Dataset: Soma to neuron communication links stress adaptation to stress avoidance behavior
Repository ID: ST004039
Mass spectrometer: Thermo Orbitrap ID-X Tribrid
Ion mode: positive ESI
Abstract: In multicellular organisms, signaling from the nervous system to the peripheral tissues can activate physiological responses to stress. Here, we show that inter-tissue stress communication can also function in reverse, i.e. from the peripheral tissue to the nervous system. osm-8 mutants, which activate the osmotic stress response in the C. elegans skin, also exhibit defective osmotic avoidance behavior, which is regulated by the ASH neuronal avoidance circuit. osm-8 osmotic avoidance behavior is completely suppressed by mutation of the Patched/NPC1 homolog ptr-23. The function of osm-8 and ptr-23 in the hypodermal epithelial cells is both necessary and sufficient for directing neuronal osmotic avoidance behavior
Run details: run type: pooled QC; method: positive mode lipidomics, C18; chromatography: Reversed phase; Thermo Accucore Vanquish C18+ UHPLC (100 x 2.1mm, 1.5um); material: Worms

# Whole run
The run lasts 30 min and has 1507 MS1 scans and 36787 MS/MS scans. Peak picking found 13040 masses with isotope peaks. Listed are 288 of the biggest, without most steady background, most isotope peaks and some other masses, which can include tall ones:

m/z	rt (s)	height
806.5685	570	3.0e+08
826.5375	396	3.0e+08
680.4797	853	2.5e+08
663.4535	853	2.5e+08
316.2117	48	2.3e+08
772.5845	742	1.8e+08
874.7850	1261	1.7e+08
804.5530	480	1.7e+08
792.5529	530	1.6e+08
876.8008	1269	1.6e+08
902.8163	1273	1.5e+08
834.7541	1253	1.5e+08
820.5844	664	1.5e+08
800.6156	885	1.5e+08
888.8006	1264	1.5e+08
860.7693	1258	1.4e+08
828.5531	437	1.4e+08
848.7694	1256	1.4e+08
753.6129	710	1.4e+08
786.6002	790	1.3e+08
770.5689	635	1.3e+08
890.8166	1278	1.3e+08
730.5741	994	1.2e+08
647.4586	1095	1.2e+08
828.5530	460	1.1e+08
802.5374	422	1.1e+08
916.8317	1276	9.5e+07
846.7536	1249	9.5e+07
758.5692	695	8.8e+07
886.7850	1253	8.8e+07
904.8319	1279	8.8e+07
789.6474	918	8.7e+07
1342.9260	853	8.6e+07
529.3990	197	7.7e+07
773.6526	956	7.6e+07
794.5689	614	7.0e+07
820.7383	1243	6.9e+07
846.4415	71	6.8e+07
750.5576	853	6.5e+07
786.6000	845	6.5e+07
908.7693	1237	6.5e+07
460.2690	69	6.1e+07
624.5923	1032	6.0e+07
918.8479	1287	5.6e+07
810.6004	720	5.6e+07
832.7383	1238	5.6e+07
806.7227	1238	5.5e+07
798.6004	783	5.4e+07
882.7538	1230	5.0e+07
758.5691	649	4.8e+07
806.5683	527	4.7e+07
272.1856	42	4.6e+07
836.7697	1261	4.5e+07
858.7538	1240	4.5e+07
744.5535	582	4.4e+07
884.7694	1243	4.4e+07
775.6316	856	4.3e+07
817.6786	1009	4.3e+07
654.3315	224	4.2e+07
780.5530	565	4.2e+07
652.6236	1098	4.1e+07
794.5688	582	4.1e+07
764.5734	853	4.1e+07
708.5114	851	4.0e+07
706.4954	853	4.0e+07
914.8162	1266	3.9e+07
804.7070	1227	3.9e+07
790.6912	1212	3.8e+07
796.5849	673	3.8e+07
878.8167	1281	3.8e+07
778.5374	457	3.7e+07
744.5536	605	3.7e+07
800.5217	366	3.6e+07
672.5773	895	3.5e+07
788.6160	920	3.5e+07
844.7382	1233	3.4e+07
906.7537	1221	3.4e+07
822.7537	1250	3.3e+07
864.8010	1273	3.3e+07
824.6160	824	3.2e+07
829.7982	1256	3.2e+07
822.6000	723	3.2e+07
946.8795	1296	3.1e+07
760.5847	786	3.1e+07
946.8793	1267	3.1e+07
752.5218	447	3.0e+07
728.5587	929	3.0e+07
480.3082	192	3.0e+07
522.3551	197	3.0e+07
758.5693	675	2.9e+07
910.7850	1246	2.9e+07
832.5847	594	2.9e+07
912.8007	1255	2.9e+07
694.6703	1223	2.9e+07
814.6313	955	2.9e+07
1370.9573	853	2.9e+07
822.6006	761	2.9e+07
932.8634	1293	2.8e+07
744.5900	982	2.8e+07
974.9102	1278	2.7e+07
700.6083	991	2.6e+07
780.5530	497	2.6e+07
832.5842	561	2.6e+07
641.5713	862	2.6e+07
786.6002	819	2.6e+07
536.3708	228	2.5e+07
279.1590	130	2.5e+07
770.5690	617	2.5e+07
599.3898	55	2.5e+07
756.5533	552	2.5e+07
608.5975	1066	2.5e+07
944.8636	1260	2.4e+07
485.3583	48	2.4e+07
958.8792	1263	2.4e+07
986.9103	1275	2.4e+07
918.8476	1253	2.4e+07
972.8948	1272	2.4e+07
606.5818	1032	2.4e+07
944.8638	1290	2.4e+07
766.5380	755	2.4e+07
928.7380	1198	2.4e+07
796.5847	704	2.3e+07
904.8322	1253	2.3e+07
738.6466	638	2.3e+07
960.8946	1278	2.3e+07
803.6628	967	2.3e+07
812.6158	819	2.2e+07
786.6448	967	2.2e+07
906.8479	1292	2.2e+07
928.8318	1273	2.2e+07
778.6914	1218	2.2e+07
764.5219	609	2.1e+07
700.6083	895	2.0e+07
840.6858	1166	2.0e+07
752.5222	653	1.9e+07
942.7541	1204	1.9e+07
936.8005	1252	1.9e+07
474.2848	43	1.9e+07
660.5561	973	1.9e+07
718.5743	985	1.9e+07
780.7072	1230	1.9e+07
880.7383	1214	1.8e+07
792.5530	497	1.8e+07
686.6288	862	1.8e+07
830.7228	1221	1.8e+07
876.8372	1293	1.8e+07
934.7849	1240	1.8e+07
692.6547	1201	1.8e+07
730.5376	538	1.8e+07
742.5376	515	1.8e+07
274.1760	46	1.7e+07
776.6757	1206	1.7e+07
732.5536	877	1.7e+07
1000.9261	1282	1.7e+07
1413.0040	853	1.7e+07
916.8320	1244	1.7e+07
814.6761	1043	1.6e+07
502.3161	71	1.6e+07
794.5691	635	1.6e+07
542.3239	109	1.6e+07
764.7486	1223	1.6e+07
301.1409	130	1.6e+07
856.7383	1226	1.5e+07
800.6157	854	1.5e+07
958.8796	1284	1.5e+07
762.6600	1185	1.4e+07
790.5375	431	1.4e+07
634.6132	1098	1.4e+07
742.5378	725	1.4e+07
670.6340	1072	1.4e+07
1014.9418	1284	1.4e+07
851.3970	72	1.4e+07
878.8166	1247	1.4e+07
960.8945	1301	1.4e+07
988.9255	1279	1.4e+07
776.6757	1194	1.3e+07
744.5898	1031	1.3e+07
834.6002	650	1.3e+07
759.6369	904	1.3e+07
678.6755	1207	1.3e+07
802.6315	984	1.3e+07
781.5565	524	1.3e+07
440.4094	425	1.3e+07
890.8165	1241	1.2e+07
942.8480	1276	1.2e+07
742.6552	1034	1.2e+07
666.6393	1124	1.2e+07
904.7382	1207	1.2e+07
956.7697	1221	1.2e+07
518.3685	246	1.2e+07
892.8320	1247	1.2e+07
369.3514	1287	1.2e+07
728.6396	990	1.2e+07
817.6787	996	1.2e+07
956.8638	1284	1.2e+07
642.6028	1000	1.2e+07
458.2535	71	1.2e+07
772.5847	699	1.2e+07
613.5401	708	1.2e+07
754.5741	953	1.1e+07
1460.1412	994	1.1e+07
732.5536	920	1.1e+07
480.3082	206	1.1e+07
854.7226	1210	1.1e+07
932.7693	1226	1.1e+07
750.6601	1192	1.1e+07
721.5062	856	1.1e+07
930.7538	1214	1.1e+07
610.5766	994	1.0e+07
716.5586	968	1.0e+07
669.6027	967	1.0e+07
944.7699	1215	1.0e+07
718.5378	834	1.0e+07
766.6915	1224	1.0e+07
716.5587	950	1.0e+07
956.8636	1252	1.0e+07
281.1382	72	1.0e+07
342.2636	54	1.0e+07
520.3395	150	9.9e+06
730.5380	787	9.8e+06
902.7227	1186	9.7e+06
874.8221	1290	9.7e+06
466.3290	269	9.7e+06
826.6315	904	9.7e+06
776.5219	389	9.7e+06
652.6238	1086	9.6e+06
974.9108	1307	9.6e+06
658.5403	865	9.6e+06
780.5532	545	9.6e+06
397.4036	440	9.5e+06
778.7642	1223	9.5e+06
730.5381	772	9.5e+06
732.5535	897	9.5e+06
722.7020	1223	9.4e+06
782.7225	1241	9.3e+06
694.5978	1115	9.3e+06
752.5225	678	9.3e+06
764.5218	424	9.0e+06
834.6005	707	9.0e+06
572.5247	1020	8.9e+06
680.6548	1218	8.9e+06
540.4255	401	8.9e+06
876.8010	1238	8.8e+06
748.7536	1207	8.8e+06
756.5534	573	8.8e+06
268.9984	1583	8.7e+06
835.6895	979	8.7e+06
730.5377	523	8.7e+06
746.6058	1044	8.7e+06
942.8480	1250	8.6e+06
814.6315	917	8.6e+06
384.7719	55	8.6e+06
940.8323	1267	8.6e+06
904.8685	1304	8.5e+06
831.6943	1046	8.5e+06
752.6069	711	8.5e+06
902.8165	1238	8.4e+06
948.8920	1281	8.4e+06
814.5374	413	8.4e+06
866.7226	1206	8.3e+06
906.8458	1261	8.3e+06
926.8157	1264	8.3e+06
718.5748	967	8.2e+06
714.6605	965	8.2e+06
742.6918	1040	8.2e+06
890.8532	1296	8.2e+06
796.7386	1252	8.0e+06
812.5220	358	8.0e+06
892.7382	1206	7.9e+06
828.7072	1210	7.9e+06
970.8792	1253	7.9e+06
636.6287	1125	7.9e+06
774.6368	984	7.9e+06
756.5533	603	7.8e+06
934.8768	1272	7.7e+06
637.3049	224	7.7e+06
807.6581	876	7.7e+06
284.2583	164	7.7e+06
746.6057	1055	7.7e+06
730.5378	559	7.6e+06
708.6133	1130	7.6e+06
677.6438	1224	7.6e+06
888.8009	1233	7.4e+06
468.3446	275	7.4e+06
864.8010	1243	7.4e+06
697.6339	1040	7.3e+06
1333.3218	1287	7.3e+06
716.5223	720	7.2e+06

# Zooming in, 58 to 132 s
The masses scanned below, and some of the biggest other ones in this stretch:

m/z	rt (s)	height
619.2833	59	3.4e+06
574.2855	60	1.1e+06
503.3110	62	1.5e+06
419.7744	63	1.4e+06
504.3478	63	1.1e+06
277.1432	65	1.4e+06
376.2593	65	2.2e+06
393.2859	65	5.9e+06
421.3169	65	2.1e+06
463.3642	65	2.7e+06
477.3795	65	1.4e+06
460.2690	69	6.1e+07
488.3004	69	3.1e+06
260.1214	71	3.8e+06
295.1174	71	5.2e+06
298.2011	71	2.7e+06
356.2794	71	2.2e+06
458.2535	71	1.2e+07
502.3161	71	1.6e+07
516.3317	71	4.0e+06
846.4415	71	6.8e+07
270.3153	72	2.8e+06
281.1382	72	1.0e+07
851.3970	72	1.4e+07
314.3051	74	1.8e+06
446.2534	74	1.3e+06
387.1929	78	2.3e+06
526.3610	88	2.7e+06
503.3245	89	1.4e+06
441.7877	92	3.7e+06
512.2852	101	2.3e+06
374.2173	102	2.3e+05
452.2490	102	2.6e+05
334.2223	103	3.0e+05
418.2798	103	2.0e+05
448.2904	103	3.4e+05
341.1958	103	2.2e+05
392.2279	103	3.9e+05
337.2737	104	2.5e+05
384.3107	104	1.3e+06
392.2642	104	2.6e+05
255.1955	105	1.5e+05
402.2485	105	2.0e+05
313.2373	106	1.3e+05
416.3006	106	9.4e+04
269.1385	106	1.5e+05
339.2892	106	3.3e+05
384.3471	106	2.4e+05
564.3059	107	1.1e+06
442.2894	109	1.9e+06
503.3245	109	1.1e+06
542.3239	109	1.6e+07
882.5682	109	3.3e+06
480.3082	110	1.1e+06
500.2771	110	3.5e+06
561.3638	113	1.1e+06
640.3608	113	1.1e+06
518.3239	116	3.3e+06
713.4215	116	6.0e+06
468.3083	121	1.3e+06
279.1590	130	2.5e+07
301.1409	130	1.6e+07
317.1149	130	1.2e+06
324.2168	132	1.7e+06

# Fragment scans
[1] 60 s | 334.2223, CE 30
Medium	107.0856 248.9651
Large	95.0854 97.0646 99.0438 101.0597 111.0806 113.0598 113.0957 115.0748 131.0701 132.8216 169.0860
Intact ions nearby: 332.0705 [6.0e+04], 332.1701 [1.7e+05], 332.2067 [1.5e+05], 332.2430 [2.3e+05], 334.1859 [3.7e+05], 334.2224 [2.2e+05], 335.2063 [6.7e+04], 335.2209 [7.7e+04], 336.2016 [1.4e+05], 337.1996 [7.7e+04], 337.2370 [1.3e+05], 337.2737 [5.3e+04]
Likely formula C16H28O6 ([M+NH4]+, ion C16H32NO6+). The spectrum may be mixed.

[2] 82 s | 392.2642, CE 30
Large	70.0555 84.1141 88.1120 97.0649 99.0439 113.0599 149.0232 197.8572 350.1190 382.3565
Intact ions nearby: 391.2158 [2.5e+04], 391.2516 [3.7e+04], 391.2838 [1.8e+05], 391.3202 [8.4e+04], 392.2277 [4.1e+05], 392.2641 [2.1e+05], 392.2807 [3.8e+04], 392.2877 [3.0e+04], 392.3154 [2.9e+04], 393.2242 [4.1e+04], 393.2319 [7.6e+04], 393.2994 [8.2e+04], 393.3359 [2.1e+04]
Tentative composition C19H38NO7+. This ion alone may not settle the call. The spectrum may be mixed.

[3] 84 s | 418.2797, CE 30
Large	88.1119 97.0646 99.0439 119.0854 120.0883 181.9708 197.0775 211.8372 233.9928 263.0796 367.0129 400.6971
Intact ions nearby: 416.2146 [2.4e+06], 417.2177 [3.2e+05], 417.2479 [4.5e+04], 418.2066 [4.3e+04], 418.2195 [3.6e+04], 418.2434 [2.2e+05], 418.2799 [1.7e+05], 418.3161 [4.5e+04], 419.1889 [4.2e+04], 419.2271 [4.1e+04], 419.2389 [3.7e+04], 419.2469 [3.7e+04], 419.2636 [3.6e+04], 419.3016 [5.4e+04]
Tentative composition C21H40NO7+. This scan alone may not settle the call. The spectrum may be mixed.

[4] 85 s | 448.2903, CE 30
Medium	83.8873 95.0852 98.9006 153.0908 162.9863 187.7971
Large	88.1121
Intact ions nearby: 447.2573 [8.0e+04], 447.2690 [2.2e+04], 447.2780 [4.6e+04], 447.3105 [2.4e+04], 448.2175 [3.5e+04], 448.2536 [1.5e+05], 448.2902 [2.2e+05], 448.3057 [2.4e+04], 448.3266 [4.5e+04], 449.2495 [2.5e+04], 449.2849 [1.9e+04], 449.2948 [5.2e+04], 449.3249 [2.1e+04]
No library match. Formula candidates: C22H42NO8+ 0.57. If C22H42NO8+: fragments: 162.9863 C4H3O7+, 153.0908 C9H13O2+, 95.0852 C7H11+. The spectrum may be mixed.

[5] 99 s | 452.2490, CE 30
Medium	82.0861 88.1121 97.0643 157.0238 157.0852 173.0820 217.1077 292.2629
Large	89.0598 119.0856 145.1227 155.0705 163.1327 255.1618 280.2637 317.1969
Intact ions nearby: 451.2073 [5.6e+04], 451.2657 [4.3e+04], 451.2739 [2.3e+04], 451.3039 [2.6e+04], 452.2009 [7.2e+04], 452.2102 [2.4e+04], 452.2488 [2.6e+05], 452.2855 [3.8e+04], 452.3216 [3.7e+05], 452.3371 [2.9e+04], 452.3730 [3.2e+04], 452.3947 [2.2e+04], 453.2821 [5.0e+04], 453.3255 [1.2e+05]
Tentative composition C20H38NO10+. The spectrum may be mixed.

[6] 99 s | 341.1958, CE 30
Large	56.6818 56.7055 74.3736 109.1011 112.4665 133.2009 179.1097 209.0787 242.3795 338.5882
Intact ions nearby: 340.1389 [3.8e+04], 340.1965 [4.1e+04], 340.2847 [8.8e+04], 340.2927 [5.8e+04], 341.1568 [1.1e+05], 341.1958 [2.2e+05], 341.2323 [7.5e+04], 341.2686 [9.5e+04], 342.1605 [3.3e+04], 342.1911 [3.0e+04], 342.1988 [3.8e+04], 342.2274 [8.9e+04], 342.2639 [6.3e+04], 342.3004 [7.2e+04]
Tentative composition C18H29O6+. This scan alone may not settle the call. Some main peaks are unassigned, so the spectrum may be mixed. The spectrum may be mixed.

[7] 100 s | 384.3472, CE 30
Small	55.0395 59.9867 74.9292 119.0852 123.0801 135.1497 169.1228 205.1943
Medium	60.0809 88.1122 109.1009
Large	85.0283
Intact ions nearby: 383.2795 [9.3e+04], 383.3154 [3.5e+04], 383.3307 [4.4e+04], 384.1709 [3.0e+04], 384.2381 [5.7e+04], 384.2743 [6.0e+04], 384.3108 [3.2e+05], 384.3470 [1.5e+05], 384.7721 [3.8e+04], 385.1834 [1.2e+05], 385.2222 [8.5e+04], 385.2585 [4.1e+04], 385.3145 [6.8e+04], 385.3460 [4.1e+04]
Tentative composition C23H46NO3+. The spectrum may be mixed.

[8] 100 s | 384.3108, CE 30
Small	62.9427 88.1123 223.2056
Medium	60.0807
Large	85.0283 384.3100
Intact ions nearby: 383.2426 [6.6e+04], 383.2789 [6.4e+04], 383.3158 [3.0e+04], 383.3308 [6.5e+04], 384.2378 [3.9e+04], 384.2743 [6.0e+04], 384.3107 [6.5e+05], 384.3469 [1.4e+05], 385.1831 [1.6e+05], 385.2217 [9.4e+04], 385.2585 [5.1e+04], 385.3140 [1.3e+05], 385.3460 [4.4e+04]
Fragments: 223.2056 C15H27O+, 88.1123 C5H14N+, 85.0283 C4H5O2+, 60.0807 C3H10N+. The ion is C22H42NO4+.

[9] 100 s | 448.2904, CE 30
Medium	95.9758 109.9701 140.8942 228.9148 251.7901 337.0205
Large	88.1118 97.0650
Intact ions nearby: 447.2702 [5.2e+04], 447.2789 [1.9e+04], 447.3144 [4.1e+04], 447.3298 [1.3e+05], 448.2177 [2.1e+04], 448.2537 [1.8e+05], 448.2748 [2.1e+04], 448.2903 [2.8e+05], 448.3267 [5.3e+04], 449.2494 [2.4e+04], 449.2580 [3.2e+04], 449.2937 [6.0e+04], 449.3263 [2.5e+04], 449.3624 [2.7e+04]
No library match. Formula candidates: C22H42NO8+ 0.38. Low-mass fragments fit 97.0650 C6H9O+, 88.1118 C5H14N+.

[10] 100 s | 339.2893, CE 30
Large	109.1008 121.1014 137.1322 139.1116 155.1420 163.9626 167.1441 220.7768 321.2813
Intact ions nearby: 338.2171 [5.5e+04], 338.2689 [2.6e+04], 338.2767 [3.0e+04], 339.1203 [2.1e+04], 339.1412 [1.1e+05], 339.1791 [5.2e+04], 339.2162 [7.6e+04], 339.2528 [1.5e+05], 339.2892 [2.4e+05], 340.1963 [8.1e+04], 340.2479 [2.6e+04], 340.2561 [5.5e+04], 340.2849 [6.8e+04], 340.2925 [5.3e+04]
Assigned ions: 155.1420 C10H19O+, 139.1116 C9H15O+, 137.1322 C10H17+, 109.1008 C8H13+. The ion is C21H39O3+.

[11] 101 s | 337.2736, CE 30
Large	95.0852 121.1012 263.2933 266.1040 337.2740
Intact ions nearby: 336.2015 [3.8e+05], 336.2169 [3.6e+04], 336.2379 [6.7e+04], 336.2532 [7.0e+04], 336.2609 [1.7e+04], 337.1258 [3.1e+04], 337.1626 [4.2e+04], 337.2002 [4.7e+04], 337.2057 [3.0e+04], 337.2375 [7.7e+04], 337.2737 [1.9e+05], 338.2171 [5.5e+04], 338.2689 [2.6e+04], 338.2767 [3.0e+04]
Tentative composition C21H37O3+. The spectrum may be mixed.

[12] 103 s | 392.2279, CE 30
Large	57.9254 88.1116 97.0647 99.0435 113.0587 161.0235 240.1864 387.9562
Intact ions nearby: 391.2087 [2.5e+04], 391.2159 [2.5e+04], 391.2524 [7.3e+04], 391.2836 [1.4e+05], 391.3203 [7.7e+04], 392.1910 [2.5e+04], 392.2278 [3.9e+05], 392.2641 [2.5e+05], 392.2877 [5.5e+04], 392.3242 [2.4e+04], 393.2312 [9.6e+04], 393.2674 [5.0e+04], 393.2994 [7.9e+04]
Tentative composition C18H34NO8+. This scan alone may not settle the call.

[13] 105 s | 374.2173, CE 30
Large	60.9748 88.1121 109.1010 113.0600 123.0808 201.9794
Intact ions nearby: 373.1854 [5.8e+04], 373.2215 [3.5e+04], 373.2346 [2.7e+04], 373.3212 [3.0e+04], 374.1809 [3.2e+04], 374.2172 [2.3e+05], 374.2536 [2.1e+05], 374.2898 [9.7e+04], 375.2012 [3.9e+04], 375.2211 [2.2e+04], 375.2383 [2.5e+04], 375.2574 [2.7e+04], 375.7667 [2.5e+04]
Tentative composition C18H32NO7+. This scan alone may not settle the call. The spectrum may be mixed.

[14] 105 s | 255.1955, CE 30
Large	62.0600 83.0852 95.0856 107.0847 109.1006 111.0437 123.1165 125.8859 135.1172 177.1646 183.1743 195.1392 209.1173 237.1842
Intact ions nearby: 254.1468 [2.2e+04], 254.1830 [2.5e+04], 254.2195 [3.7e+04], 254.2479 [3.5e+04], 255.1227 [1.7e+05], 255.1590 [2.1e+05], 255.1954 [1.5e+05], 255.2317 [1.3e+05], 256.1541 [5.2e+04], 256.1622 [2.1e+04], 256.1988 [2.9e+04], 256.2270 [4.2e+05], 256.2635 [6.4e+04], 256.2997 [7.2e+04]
Fragment formulas: 237.1842 C15H25O2+, 123.1165 C9H15+, 109.1006 C8H13+. The ion is C15H27O3+.

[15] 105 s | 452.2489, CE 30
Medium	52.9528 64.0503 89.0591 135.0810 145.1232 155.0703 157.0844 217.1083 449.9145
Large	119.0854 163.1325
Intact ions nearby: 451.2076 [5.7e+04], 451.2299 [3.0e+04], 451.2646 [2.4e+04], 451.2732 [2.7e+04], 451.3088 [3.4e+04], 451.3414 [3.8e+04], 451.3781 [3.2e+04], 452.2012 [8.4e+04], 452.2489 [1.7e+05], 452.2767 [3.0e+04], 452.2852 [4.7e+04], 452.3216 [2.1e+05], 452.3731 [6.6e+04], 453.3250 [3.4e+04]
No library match. No formula scored well. Low-mass fragments fit 163.1325 C8H19O3+, 155.0703 C8H11O3+, 119.0854 C9H11+, 89.0591 C4H9O2+. The spectrum may be mixed.

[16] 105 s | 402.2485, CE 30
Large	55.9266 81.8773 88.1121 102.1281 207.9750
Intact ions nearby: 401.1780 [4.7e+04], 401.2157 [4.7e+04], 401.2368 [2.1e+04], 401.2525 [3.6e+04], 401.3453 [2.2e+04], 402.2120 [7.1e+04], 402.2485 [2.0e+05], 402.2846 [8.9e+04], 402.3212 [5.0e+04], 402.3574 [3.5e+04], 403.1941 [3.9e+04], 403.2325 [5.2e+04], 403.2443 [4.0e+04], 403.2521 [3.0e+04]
Tentative composition C20H36NO7+. This scan alone may not settle the call. Some main peaks are unassigned, so the spectrum may be mixed. The spectrum may be mixed.

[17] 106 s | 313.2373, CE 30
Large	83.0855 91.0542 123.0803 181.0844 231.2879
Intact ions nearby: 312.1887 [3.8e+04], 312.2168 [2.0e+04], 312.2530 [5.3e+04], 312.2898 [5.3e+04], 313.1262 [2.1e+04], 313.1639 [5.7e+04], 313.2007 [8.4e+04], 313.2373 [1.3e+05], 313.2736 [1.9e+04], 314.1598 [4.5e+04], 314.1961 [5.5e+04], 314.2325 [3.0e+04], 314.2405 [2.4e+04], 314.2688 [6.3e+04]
Tentative composition C18H33O4+. The spectrum may be mixed.

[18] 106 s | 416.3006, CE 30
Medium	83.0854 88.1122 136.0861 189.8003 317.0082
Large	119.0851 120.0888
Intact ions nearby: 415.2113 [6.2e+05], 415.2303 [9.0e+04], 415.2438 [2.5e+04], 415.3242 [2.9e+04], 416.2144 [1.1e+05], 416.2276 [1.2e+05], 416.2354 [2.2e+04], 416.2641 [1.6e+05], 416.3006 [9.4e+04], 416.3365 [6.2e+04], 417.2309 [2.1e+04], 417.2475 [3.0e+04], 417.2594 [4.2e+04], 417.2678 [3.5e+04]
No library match. No formula scored well. Low-mass fragments fit 119.0851 C9H11+, 88.1122 C5H14N+, 83.0854 C6H11+. The spectrum may be mixed.

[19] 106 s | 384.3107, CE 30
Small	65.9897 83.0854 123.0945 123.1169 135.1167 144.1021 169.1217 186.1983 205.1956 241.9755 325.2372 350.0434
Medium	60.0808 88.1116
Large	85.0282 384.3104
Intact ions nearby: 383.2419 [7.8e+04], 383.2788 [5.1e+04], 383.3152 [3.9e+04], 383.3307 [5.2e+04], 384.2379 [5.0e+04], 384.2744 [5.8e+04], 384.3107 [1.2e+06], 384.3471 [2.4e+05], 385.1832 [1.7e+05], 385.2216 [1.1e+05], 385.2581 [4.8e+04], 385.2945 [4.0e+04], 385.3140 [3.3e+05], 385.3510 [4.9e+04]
acylcarnitine; CAR 15:1; C22H41NO4; [M+H]+. The chain is known only by its carbons and double bonds.

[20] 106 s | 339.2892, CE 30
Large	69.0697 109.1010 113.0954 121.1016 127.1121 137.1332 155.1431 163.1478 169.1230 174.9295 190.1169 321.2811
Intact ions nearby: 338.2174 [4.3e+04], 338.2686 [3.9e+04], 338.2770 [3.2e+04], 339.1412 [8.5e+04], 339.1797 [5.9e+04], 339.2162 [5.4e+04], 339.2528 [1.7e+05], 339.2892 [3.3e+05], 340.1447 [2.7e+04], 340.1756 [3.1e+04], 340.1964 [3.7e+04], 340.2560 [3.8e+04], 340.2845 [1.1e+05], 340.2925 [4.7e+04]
Assigned product ions: 169.1230 C10H17O2+, 155.1431 C10H19O+, 127.1121 C8H15O+, 109.1010 C8H13+. Tentative composition C21H39O3+. The spectrum may be mixed.

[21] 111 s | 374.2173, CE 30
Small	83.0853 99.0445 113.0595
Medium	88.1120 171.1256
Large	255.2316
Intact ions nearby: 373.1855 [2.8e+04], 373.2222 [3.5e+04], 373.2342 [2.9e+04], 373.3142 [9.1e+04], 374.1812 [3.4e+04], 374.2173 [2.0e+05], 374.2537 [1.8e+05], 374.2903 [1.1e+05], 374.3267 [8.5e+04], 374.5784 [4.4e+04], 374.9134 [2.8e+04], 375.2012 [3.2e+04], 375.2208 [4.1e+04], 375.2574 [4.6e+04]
Tentative composition C18H32NO7+. This scan alone may not settle the call. The spectrum may be mixed.

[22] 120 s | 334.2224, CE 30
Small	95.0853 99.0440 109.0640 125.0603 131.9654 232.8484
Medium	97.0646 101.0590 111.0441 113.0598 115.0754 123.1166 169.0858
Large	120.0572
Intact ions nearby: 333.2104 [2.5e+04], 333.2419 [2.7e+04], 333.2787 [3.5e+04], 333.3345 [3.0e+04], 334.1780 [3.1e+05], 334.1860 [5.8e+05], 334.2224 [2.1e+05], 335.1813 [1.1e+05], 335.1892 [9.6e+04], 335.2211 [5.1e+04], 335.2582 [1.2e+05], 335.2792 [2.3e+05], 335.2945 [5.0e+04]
Likely formula C16H28O6 ([M+NH4]+, ion C16H32NO6+). The spectrum may be mixed.

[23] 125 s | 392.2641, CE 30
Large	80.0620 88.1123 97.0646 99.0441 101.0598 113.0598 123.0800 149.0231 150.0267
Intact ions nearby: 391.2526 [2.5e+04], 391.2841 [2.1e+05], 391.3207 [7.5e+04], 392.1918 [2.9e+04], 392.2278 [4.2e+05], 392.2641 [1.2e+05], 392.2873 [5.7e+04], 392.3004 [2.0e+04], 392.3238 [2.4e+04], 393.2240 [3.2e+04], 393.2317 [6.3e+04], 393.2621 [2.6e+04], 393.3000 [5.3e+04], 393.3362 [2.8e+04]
Assigned product ions: 149.0231 C8H5O3+, 113.0598 C6H9O2+, 101.0598 C5H9O2+, 99.0441 C5H7O2+, 97.0646 C6H9O+, 88.1123 C5H14N+. Tentative composition C19H38NO7+. Possibly formed in the source. The spectrum may be mixed.

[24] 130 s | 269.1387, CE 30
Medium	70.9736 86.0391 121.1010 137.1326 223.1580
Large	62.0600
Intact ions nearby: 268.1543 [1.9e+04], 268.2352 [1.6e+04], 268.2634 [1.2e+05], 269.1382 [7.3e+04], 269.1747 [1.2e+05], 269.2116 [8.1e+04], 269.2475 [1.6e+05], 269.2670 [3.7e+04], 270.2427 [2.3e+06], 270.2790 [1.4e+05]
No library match. No formula scored well. Low-mass fragments fit 137.1326 C10H17+, 121.1010 C9H13+, 62.0600 C2H8NO+. The spectrum may be mixed.

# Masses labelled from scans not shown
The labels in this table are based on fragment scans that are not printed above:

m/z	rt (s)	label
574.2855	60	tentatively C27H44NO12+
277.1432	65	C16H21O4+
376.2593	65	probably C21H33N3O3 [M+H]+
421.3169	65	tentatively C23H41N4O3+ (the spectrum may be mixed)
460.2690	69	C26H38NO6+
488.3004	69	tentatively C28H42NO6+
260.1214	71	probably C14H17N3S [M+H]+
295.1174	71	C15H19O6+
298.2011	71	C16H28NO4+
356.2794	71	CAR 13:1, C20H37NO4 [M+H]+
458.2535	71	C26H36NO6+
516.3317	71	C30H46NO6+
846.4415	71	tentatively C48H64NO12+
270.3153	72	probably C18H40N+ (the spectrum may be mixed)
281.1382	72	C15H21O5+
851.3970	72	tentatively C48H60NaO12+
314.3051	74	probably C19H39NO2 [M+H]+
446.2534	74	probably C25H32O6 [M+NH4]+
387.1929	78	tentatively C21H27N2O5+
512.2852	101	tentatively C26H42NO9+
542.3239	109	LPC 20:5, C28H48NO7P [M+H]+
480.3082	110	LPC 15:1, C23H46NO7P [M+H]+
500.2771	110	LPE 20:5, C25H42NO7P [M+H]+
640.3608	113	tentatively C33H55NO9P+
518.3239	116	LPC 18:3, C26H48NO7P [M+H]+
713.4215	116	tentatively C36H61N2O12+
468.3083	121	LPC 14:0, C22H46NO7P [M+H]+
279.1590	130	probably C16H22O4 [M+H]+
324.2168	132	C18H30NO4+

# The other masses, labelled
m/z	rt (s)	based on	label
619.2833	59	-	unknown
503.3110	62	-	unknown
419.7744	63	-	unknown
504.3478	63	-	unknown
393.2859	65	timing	probably [M+NH4]+ of the molecule that gives 376.2593 (C21H33N3O3)
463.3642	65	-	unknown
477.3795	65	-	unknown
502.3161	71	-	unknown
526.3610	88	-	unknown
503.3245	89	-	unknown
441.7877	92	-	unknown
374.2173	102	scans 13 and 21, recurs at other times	tentatively C18H32NO7+ (the spectrum may be mixed) (perhaps background, or a peak's tail)
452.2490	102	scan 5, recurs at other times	tentatively C20H38NO10+ (the spectrum may be mixed) (perhaps background, or a peak's tail)
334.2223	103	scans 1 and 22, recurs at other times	probably C16H28O6 [M+NH4]+ (the spectrum may be mixed) (perhaps background, or a peak's tail)
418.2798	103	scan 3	tentatively C21H40NO7+ (the spectrum may be mixed)
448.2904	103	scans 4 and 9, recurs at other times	unknown (perhaps background, or a peak's tail)
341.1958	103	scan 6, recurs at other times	tentatively C18H29O6+ (the spectrum may be mixed) (perhaps background, or a peak's tail)
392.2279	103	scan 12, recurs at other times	tentatively C18H34NO8+ (perhaps background, or a peak's tail)
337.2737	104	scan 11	tentatively C21H37O3+ (the spectrum may be mixed)
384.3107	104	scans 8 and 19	CAR 15:1, C22H41NO4 [M+H]+
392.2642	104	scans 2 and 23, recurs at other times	tentatively C19H38NO7+ (the spectrum may be mixed) (perhaps background, or a peak's tail)
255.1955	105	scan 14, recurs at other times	C15H27O3+ (perhaps background, or a peak's tail)
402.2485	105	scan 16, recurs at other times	tentatively C20H36NO7+ (the spectrum may be mixed) (perhaps background, or a peak's tail)
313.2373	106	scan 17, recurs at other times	tentatively C18H33O4+ (the spectrum may be mixed) (perhaps background, or a peak's tail)
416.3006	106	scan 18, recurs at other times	unknown (perhaps background, or a peak's tail)
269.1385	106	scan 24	unknown
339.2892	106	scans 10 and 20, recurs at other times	C21H39O3+ (perhaps background, or a peak's tail)
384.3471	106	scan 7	tentatively C23H46NO3+ (the spectrum may be mixed)
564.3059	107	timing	probably [M+Na]+ of the molecule that gives 542.3239 (LPC 20:5)
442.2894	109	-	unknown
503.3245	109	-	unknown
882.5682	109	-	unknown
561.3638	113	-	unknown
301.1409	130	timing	probably [M+Na]+ of the molecule that gives 279.1590 (C16H22O4)
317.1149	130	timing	probably [M+K]+ of the molecule that gives 279.1590 (C16H22O4)

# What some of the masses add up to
- At 65 s, 2 masses probably come from one molecule, C21H33N3O3: 376.2593 [M+H]+ and 393.2859 [M+NH4]+.
- At 109 s, 2 masses probably come from one molecule, LPC 20:5 (C28H48NO7P): 542.3239 [M+H]+ and 564.3059 [M+Na]+.
- At 130 s, 3 masses probably come from one molecule, C16H22O4: 279.1590 [M+H]+, 301.1409 [M+Na]+ and 317.1149 [M+K]+.